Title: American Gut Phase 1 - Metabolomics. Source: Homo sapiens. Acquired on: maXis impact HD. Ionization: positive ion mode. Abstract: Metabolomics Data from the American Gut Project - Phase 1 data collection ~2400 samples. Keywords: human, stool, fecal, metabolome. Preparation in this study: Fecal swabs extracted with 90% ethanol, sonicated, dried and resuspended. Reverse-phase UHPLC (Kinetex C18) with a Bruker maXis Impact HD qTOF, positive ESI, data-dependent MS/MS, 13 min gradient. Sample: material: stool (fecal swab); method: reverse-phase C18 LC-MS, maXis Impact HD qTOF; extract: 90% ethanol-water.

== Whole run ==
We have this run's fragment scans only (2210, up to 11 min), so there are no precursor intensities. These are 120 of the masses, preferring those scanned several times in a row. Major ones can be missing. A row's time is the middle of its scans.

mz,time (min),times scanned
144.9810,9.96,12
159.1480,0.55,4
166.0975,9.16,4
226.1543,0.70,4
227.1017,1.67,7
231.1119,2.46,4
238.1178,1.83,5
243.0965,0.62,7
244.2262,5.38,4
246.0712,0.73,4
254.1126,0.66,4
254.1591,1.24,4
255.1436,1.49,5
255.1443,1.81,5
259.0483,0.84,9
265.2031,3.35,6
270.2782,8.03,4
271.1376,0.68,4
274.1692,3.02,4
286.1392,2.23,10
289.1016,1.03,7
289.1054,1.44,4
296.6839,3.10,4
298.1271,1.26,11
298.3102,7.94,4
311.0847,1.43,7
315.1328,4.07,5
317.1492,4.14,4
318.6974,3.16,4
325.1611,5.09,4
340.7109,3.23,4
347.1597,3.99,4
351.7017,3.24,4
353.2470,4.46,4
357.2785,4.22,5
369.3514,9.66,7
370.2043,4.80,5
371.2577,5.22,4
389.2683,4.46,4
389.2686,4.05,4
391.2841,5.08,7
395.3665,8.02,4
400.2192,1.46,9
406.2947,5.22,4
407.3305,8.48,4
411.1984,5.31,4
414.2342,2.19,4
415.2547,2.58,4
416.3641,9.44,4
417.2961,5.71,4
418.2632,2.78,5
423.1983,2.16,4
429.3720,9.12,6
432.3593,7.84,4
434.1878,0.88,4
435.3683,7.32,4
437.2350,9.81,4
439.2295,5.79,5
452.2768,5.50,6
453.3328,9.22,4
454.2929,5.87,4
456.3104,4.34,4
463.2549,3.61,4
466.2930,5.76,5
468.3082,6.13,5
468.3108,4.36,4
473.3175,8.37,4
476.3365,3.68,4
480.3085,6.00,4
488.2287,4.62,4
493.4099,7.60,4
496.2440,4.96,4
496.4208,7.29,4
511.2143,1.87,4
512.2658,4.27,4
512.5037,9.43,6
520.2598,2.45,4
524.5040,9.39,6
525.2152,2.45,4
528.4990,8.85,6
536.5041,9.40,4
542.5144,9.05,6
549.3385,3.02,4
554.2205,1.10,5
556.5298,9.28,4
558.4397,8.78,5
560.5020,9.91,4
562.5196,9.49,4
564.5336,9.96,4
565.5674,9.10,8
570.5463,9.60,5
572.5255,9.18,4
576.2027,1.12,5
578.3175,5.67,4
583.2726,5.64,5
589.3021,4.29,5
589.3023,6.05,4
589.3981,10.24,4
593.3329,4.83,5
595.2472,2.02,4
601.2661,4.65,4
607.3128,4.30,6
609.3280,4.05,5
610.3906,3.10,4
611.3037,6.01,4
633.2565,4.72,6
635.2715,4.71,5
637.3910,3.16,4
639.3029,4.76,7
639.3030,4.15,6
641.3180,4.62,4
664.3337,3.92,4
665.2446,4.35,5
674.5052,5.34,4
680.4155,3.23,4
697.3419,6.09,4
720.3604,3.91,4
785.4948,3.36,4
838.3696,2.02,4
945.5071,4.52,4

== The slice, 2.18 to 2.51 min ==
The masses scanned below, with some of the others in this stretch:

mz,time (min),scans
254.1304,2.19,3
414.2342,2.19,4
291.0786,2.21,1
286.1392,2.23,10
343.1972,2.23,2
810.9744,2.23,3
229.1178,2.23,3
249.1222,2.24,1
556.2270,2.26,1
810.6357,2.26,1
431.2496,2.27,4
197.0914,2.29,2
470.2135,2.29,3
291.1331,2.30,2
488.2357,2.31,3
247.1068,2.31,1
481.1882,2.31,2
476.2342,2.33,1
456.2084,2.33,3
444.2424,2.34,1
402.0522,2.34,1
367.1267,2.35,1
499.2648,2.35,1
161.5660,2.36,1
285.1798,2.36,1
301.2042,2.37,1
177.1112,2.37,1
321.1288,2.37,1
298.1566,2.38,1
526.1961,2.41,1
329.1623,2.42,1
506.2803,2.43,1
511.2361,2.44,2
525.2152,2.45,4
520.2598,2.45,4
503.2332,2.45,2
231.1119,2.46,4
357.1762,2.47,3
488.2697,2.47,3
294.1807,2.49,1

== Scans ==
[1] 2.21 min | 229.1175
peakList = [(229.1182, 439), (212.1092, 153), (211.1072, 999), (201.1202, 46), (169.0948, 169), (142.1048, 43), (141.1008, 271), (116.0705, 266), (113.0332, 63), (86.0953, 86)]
Likely formula C10H16N2O4 ([M+H]+, ion C10H17N2O4+). Class: Carboxylic acids and derivatives.
Peak assignments: 86.0953 = C5H12N+ (loss of C5H5NO4); 113.0332 = C4H5N2O2+ (loss of C6H12O2); 116.0705 = C5H10NO2+ (loss of C5H7NO2); 141.1008 = C7H13N2O+ (loss of C3H4O3); 169.0948 = C8H13N2O2+ (loss of C2H4O2); 211.1072 = C10H15N2O3+ (loss of H2O); 229.1182 = C10H17N2O4+ (precursor)
Possible structures for C10H16N2O4 [M+H]+ (probability): CC(C)CC1NC(=O)C(CC(=O)O)NC1=O: 0.23; not listed: 0.77

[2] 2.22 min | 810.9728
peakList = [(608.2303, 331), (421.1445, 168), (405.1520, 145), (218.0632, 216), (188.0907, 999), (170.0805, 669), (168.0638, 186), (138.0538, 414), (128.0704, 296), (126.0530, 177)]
By mass alone: 128.0704 C6H10NO2+. No confident formula. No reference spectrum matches.

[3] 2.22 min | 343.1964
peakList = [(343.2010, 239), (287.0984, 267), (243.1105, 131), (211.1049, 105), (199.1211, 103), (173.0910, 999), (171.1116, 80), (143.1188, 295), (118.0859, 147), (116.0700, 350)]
Tentative composition C15H27N4O5+. This scan alone may not settle the call.
Peak assignments: 116.0700 = C5H10NO2+; 118.0859 = C5H12NO2+; 171.1116 = C8H15N2O2+ (loss of C7H12N2O3); 173.0910 = C7H13N2O3+ (loss of C8H14N2O2); 199.1211 = C13H15N2+; 211.1049 = C10H15N2O3+ (loss of C5H12N2O2); 243.1105 = C14H15N2O2+
Possible structures for C15H26N4O5 [M+H]+ (probability): Leu-Asn-Pro, CC(C)CC(N)C(=O)NC(CC(N)=O)C(=O)N1CCCC1C(=O)O: 0.07; Asn-Ile-Pro, CCC(C)C(NC(=O)C(N)CC(N)=O)C(=O)N1CCCC1C(=O)O: 0.05; Asn-Leu-Pro, CC(C)CC(NC(=O)C(N)CC(N)=O)C(=O)N1CCCC1C(=O)O: 0.05; not listed: 0.83

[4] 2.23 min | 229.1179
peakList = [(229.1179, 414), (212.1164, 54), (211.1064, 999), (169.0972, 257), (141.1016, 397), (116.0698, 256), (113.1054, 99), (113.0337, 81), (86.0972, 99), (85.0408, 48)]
Likely formula C10H16N2O4 ([M+H]+, ion C10H17N2O4+). Class: Carboxylic acids and derivatives.
Peak assignments: 113.0337 = C4H5N2O2+ (loss of C6H12O2); 113.1054 = C6H13N2+ (loss of C4H4O4); 116.0698 = C5H10NO2+ (loss of C5H7NO2); 141.1016 = C7H13N2O+ (loss of C3H4O3); 169.0972 = C8H13N2O2+ (loss of C2H4O2); 211.1064 = C10H15N2O3+ (loss of H2O); 229.1179 = C10H17N2O4+ (precursor)
Possible structures for C10H16N2O4 [M+H]+ (probability): CC(C)CC1NC(=O)C(CC(=O)O)NC1=O: 0.21; 2-(5-butan-2-yl-3,6-dioxopiperazin-2-yl)acetic acid, CCC(C)C1NC(=O)C(CC(=O)O)NC1=O (in silico): 0.04; not listed: 0.75

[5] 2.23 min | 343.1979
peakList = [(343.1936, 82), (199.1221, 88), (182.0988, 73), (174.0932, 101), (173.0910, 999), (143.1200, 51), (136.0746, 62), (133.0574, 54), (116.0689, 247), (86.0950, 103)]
Tentative composition C15H27N4O5+. This scan alone may not settle the call.
Peak assignments: 86.0950 = C5H12N+; 116.0689 = C5H10NO2+; 136.0746 = C8H10NO+; 173.0910 = C7H13N2O3+ (loss of C8H14N2O2); 199.1221 = C13H15N2+; 343.1936 = C15H27N4O5+ (precursor)
Possible structures for C15H26N4O5 [M+H]+ (probability): Leu-Asn-Pro, CC(C)CC(N)C(=O)NC(CC(N)=O)C(=O)N1CCCC1C(=O)O: 0.07; Asn-Ile-Pro, CCC(C)C(NC(=O)C(N)CC(N)=O)C(=O)N1CCCC1C(=O)O: 0.05; Asn-Leu-Pro, CC(C)CC(NC(=O)C(N)CC(N)=O)C(=O)N1CCCC1C(=O)O: 0.05; not listed: 0.83

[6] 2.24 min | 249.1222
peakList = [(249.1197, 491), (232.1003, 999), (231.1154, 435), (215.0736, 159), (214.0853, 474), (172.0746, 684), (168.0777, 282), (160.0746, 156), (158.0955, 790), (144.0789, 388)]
Likely formula C13H16N2O3 ([M+H]+, ion C13H17N2O3+).
Peak assignments: 144.0789 = C10H10N+ (loss of C3H7NO3); 158.0955 = C11H12N+ (loss of C2H5NO3); 160.0746 = C10H10NO+ (loss of C3H7NO2); 168.0777 = C9H12O3+•; 172.0746 = C11H10NO+ (loss of C2H7NO2); 214.0853 = C13H12NO2+ (loss of H2O + NH3); 249.1197 = C13H17N2O3+ (precursor)
Possible structures for C13H16N2O3 [M+H]+ (probability): 2-amino-3-[2-(2-hydroxyethyl)-1H-indol-3-yl]propanoic acid, NC(Cc1c(CCO)[nH]c2ccccc12)C(=O)O: 0.19; NC(CC12OCCC1Nc1ccccc12)C(=O)O: 0.03; NC(CC12CCOC1Nc1ccccc12)C(=O)O: 0.03; not listed: 0.75

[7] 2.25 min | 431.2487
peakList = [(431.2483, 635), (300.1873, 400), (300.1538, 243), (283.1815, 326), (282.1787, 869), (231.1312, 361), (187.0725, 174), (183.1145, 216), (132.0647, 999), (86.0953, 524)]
Likely formula C19H34N4O7 ([M+H]+, ion C19H35N4O7+).
Peak assignments: 86.0953 = C5H12N+; 132.0647 = C5H10NO3+; 183.1145 = C14H15+; 187.0725 = C10H9N3O+•; 231.1312 = C10H19N2O4+; 282.1787 = C14H24N3O3+ (loss of C5H11NO4); 300.1538 = C13H22N3O5+ (loss of C6H13NO2); 300.1873 = C14H26N3O4+ (loss of C5H9NO3); 431.2483 = C19H35N4O7+ (precursor)

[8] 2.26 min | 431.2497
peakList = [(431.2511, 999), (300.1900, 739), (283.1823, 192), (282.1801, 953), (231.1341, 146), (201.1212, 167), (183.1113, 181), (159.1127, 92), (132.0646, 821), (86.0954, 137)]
By mass alone: 132.0646 C5H10NO3+, 86.0954 C5H12N+. Formula candidates: C19H35N4O7+ 0.08. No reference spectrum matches.

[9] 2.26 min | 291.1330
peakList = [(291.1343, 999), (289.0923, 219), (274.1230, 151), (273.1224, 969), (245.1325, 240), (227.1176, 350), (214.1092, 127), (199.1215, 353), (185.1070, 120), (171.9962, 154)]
Likely formula C15H18N2O4 ([M+H]+, ion C15H19N2O4+).
Peak assignments: 185.1070 = C12H13N2+ (loss of C3H6O4); 199.1215 = C13H15N2+ (loss of C2H4O4); 214.1092 = C13H14N2O+•; 227.1176 = C14H15N2O+ (loss of CH2O2 + H2O); 273.1224 = C15H17N2O3+ (loss of H2O); 291.1343 = C15H19N2O4+ (precursor)

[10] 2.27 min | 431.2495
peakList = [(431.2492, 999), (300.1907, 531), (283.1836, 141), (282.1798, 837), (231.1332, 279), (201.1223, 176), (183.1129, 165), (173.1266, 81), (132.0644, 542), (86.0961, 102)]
Likely formula C19H34N4O7 ([M+H]+, ion C19H35N4O7+). Class: Carboxylic acids and derivatives.
Peak assignments: 86.0961 = C5H12N+; 132.0644 = C5H10NO3+; 173.1266 = C8H17N2O2+; 183.1129 = C9H15N2O2+; 201.1223 = C9H17N2O3+; 231.1332 = C10H19N2O4+; 282.1798 = C14H24N3O3+ (loss of C5H11NO4); 300.1907 = C14H26N3O4+ (loss of C5H9NO3); 431.2492 = C19H35N4O7+ (precursor)

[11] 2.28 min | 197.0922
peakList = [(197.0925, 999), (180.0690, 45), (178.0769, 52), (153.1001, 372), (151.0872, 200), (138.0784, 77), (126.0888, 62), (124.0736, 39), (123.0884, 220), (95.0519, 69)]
Tentative composition C9H13N2O3+. Another ion of the same compound would help confirm this.

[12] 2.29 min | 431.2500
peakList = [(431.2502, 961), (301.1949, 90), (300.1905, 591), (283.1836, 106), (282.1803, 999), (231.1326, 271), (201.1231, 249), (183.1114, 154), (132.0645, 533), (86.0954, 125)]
Likely formula C19H34N4O7 ([M+H]+, ion C19H35N4O7+). Class: Carboxylic acids and derivatives.
Peak assignments: 86.0954 = C5H12N+; 132.0645 = C5H10NO3+; 183.1114 = C9H15N2O2+; 201.1231 = C9H17N2O3+; 231.1326 = C10H19N2O4+; 282.1803 = C14H24N3O3+ (loss of C5H11NO4); 300.1905 = C14H26N3O4+ (loss of C5H9NO3); 431.2502 = C19H35N4O7+ (precursor)

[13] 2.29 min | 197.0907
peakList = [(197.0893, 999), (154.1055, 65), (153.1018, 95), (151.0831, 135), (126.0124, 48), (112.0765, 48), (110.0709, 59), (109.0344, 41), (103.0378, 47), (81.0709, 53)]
The ion is C9H13N2O3+. This scan alone may not settle the call.

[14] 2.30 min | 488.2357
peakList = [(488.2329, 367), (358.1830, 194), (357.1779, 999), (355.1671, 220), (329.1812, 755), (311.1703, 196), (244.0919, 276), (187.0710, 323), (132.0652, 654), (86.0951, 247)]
Tentative composition C24H34N5O4S+. This scan alone may not settle the call.
Peak assignments: 86.0951 = C5H12N+; 132.0652 = C5H10NO3+; 187.0710 = C7H11N2O4+; 355.1671 = C17H27N2O4S+ (loss of C7H7N3); 357.1779 = C20H25N2O4+ (loss of C4H9N3S); 488.2329 = C24H34N5O4S+ (precursor)
Possible structures for C24H33N5O4S [M+H]+ (probability): Cc1ncsc1-c1ccc(CNC(=O)C2CC(O)CN2C(=O)C(NC(=O)CN)C(C)(C)C)cc1: 0.25; not listed: 0.75

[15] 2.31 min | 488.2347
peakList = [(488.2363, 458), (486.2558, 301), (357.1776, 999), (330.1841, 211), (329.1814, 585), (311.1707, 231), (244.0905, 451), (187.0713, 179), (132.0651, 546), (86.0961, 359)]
Tentative composition C24H34N5O4S+. This scan alone may not settle the call.
Peak assignments: 86.0961 = C5H12N+; 132.0651 = C5H10NO3+; 187.0713 = C7H11N2O4+; 357.1776 = C20H25N2O4+ (loss of C4H9N3S)
Possible structures for C24H33N5O4S [M+H]+ (probability): Cc1ncsc1-c1ccc(CNC(=O)C2CC(O)CN2C(=O)C(NC(=O)CN)C(C)(C)C)cc1: 0.25; not listed: 0.75

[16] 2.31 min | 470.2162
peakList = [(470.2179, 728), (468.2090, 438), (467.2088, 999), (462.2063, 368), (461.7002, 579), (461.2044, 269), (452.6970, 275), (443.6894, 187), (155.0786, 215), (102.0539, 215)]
By mass alone: 102.0539 C4H8NO2+. No confident formula. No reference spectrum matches.

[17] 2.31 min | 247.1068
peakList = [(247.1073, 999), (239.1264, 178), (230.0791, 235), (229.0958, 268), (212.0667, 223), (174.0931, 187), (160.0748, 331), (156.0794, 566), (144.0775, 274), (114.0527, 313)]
Mass differences fit NH3 to 230.0791, H2O to 229.0958. By mass alone: 156.0794 C11H10N+. No confident formula. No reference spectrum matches.

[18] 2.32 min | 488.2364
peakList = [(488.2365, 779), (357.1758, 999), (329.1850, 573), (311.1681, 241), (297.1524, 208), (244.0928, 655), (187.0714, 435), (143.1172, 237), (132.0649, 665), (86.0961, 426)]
By mass alone: 132.0649 C5H10NO3+, 86.0961 C5H12N+. Possible markers: 86.0961 (leucine or isoleucine immonium). No confident formula. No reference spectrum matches.

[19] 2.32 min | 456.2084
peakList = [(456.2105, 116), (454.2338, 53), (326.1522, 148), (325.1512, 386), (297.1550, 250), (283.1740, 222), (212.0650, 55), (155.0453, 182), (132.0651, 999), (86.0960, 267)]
By mass alone: 132.0651 C5H10NO3+, 86.0960 C5H12N+. Possible markers: 86.0960 (leucine or isoleucine immonium). No confident formula. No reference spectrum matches.

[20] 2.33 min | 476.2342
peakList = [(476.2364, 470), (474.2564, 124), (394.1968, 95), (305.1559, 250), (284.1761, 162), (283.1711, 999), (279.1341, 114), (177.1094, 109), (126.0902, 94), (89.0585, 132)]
By mass alone: 89.0585 C4H9O2+. No confident formula. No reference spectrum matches.

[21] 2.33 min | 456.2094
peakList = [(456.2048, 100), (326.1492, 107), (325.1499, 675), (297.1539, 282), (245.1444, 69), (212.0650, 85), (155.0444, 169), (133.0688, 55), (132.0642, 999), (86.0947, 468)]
By mass alone: 132.0642 C5H10NO3+, 86.0947 C5H12N+. Possible markers: 86.0947 (leucine or isoleucine immonium). No confident formula. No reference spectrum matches.

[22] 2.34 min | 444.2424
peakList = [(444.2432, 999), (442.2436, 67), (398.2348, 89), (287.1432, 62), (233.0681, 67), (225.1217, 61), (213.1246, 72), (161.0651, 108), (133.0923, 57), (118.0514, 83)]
Tentative composition C18H38NO11+. Another ion of the same compound would help confirm this.

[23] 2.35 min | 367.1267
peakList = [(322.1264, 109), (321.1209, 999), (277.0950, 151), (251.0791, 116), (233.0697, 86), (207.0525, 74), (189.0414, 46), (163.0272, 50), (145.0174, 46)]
Tentative composition C20H19N2O5+. This scan alone may not settle the call.
Peak assignments: 207.0525 = C13H7N2O+ (loss of C7H12O4); 233.0697 = C15H9N2O+ (loss of C5H10O4); 251.0791 = C15H11N2O2+ (loss of C5H8O3); 277.0950 = C17H13N2O2+ (loss of C3H6O3); 321.1209 = C19H17N2O3+ (loss of CH2O2)

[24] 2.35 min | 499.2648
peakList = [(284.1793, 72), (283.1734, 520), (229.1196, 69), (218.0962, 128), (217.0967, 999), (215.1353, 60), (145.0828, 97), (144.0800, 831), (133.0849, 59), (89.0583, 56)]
By mass alone: 144.0800 C10H10N+, 89.0583 C4H9O2+. No confident formula. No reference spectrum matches.

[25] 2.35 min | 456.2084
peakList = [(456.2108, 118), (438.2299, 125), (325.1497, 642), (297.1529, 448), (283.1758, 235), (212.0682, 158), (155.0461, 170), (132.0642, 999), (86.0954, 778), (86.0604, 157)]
By mass alone: 132.0642 C5H10NO3+, 86.0954 C5H12N+, 86.0604 C4H8NO+. Possible markers: 86.0954 (leucine or isoleucine immonium). No confident formula. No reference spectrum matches.

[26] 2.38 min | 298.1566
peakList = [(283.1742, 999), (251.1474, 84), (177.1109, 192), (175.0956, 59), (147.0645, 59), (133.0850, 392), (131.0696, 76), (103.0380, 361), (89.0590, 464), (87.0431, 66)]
By mass alone: 89.0590 C4H9O2+, 87.0431 C4H7O2+. Possible markers: 89.0590 (polyethylene glycol unit). No confident formula. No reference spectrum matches.

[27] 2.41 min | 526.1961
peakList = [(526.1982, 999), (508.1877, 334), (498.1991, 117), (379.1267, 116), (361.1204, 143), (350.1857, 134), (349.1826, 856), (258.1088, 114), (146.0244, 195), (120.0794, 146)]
Mass differences fit CO to 498.1991. Formula candidates: C27H29FN3O7+ 0.20; C25H33N3NaO6S+ 0.09. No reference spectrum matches.

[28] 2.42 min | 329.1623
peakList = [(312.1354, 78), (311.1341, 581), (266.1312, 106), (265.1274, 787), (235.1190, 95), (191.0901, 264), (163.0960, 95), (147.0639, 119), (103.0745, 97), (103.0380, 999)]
By mass alone: 103.0380 C4H7O3+. No confident formula. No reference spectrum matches.

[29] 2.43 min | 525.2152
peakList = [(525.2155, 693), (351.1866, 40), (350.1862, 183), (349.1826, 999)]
Likely formula C20H38O14 ([M+Na]+, ion C20H38NaO14+). This scan alone may not settle the call.
Possible structures for C20H38O14 [M+Na]+ (probability): O=C(O)C1OC(OCCOCCOCCOCCOCCOCCOCCO)C(O)C(O)C1O (in silico): 0.12; not listed: 0.88

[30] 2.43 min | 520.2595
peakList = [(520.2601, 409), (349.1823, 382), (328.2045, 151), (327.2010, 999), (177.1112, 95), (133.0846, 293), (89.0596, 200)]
Comes out with scan 29, and the two masses fit one molecule, C20H38O14, as [M+Na]+ there and [M+NH4]+ here. The ion is then C20H42NO14+.
Peak assignments: 89.0596 = C4H9O2+; 133.0846 = C6H13O3+; 177.1112 = C8H17O4+; 327.2010 = C14H31O8+ (loss of C6H11NO6); 520.2601 = C20H42NO14+ (precursor)

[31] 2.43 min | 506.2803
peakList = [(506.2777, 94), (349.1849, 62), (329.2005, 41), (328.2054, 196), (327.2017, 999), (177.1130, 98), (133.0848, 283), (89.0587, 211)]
The ion is C20H44NO13+. Class: Organooxygen compounds.
Peak assignments: 89.0587 = C4H9O2+; 133.0848 = C6H13O3+; 506.2777 = C20H44NO13+ (precursor)

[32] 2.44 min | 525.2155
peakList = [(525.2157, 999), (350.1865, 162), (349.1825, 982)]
Likely formula C20H38O14 ([M+Na]+, ion C20H38NaO14+).
Possible structures for C20H38O14 [M+Na]+ (probability): O=C(O)C1OC(OCCOCCOCCOCCOCCOCCOCCO)C(O)C(O)C1O (in silico): 0.16; not listed: 0.84

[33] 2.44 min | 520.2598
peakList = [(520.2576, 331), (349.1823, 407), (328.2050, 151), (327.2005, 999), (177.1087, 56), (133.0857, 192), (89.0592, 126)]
Elutes with scan 29, and together they fit one molecule, C20H38O14, as [M+Na]+ there and [M+NH4]+ here. So this ion is probably C20H42NO14+.
Peak assignments: 89.0592 = C4H9O2+; 133.0857 = C6H13O3+; 327.2005 = C14H31O8+ (loss of C6H11NO6); 520.2576 = C20H42NO14+ (precursor)

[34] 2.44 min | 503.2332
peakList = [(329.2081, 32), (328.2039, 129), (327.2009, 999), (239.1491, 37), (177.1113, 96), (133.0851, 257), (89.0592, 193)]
Appears at about the same time as scan 29, and together they fit one molecule, C20H38O14, as [M+Na]+ there and [M+H]+ here. So this ion is probably C20H39O14+.
Peak assignments: 89.0592 = C4H9O2+; 133.0851 = C6H13O3+; 177.1113 = C8H17O4+; 327.2009 = C14H31O8+ (loss of C6H8O6)

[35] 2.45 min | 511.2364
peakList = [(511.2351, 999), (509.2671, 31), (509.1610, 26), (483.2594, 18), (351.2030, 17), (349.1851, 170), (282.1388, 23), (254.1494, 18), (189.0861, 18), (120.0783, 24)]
Likely formula C20H40O13 ([M+Na]+, ion C20H40NaO13+). Class: Organooxygen compounds. Another ion of the same compound would help confirm this.
Peak assignments: 254.1494 = C14H22O4+•; 349.1851 = C16H29O8+; 511.2351 = C20H40NaO13+ (precursor)

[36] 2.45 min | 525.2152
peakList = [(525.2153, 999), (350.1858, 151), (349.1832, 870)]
Likely formula C20H38O14 ([M+Na]+, ion C20H38NaO14+).
Possible structures for C20H38O14 [M+Na]+ (probability): O=C(O)C1OC(OCCOCCOCCOCCOCCOCCOCCO)C(O)C(O)C1O (in silico): 0.16; not listed: 0.84

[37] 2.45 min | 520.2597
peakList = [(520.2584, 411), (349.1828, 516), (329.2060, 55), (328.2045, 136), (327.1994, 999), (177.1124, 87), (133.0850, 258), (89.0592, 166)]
Elutes with scan 29, and the two masses fit one molecule, C20H38O14, as [M+Na]+ there and [M+NH4]+ here. So this ion is probably C20H42NO14+.
Peak assignments: 89.0592 = C4H9O2+; 133.0850 = C6H13O3+; 327.1994 = C14H31O8+ (loss of C6H11NO6); 520.2584 = C20H42NO14+ (precursor)

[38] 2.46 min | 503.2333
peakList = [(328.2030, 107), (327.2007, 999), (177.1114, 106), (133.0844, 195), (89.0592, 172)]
Elutes with scan 29, and together they fit one molecule, C20H38O14, as [M+Na]+ there and [M+H]+ here. The ion is then C20H39O14+.
Peak assignments: 89.0592 = C4H9O2+; 133.0844 = C6H13O3+; 177.1114 = C8H17O4+; 327.2007 = C14H31O8+ (loss of C6H8O6)

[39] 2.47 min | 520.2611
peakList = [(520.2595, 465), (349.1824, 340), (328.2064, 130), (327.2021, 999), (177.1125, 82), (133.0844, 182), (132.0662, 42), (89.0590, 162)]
Appears at about the same time as scan 29, and the two masses fit one molecule, C20H38O14, as [M+Na]+ there and [M+NH4]+ here. That would make the ion C20H42NO14+.
Peak assignments: 89.0590 = C4H9O2+; 133.0844 = C6H13O3+; 327.2021 = C17H29NO5+•; 520.2595 = C20H42NO14+ (precursor)

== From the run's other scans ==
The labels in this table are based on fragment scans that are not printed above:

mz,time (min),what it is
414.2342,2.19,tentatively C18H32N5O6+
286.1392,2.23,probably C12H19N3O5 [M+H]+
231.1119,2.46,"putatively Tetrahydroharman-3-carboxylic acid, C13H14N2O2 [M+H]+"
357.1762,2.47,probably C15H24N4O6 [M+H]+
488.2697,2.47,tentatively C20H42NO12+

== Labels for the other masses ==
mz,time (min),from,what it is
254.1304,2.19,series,"probably an ethoxylated polymer, one of a series 44.026 Da apart in neutral mass"
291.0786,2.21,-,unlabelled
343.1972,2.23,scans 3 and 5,tentatively C15H27N4O5+
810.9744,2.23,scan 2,unlabelled
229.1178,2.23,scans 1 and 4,probably C10H16N2O4 [M+H]+
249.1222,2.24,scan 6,probably C13H16N2O3 [M+H]+
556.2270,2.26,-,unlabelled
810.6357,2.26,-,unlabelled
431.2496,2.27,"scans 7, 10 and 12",probably C19H34N4O7 [M+H]+
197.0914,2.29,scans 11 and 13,tentatively C9H13N2O3+
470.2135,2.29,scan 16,unlabelled
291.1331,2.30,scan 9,probably C15H18N2O4 [M+H]+
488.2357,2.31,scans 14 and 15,tentatively C24H34N5O4S+
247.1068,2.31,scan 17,unlabelled
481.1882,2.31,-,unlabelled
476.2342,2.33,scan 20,unlabelled
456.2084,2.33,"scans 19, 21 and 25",unlabelled
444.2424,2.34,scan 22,tentatively C18H38NO11+
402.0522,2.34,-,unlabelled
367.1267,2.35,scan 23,tentatively C20H19N2O5+
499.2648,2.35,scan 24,unlabelled
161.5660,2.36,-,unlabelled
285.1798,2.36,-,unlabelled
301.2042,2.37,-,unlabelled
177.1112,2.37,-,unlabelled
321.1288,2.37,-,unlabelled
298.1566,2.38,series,"probably an ethoxylated polymer, one of a series 44.026 Da apart in neutral mass"
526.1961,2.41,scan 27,unlabelled
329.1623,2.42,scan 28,unlabelled
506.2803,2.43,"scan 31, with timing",probably [M+NH4]+ of the molecule that gives 511.2361 (C20H40O13)
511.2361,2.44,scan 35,probably C20H40O13 [M+Na]+
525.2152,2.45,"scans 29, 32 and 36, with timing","probably [M+Na]+ of the molecule that gives 503.2332 (C20H38O14), in a PEG-type series, so probably a contaminant"
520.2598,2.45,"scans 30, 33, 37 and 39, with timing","probably [M+NH4]+ of the molecule that gives 503.2332 (C20H38O14), in a PEG-type series, so probably a contaminant"
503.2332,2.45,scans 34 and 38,"probably C20H38O14 [M+H]+, in a PEG-type series, so probably a contaminant"
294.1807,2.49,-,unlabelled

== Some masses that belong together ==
- At 2.44 min, 2 masses probably come from one molecule, C20H40O13: 511.2361 [M+Na]+ and 506.2803 [M+NH4]+.
- At 2.45 min, 3 masses probably come from one molecule, C20H38O14, in a PEG-type series, so probably a contaminant: 503.2332 [M+H]+, 525.2152 [M+Na]+ and 520.2598 [M+NH4]+.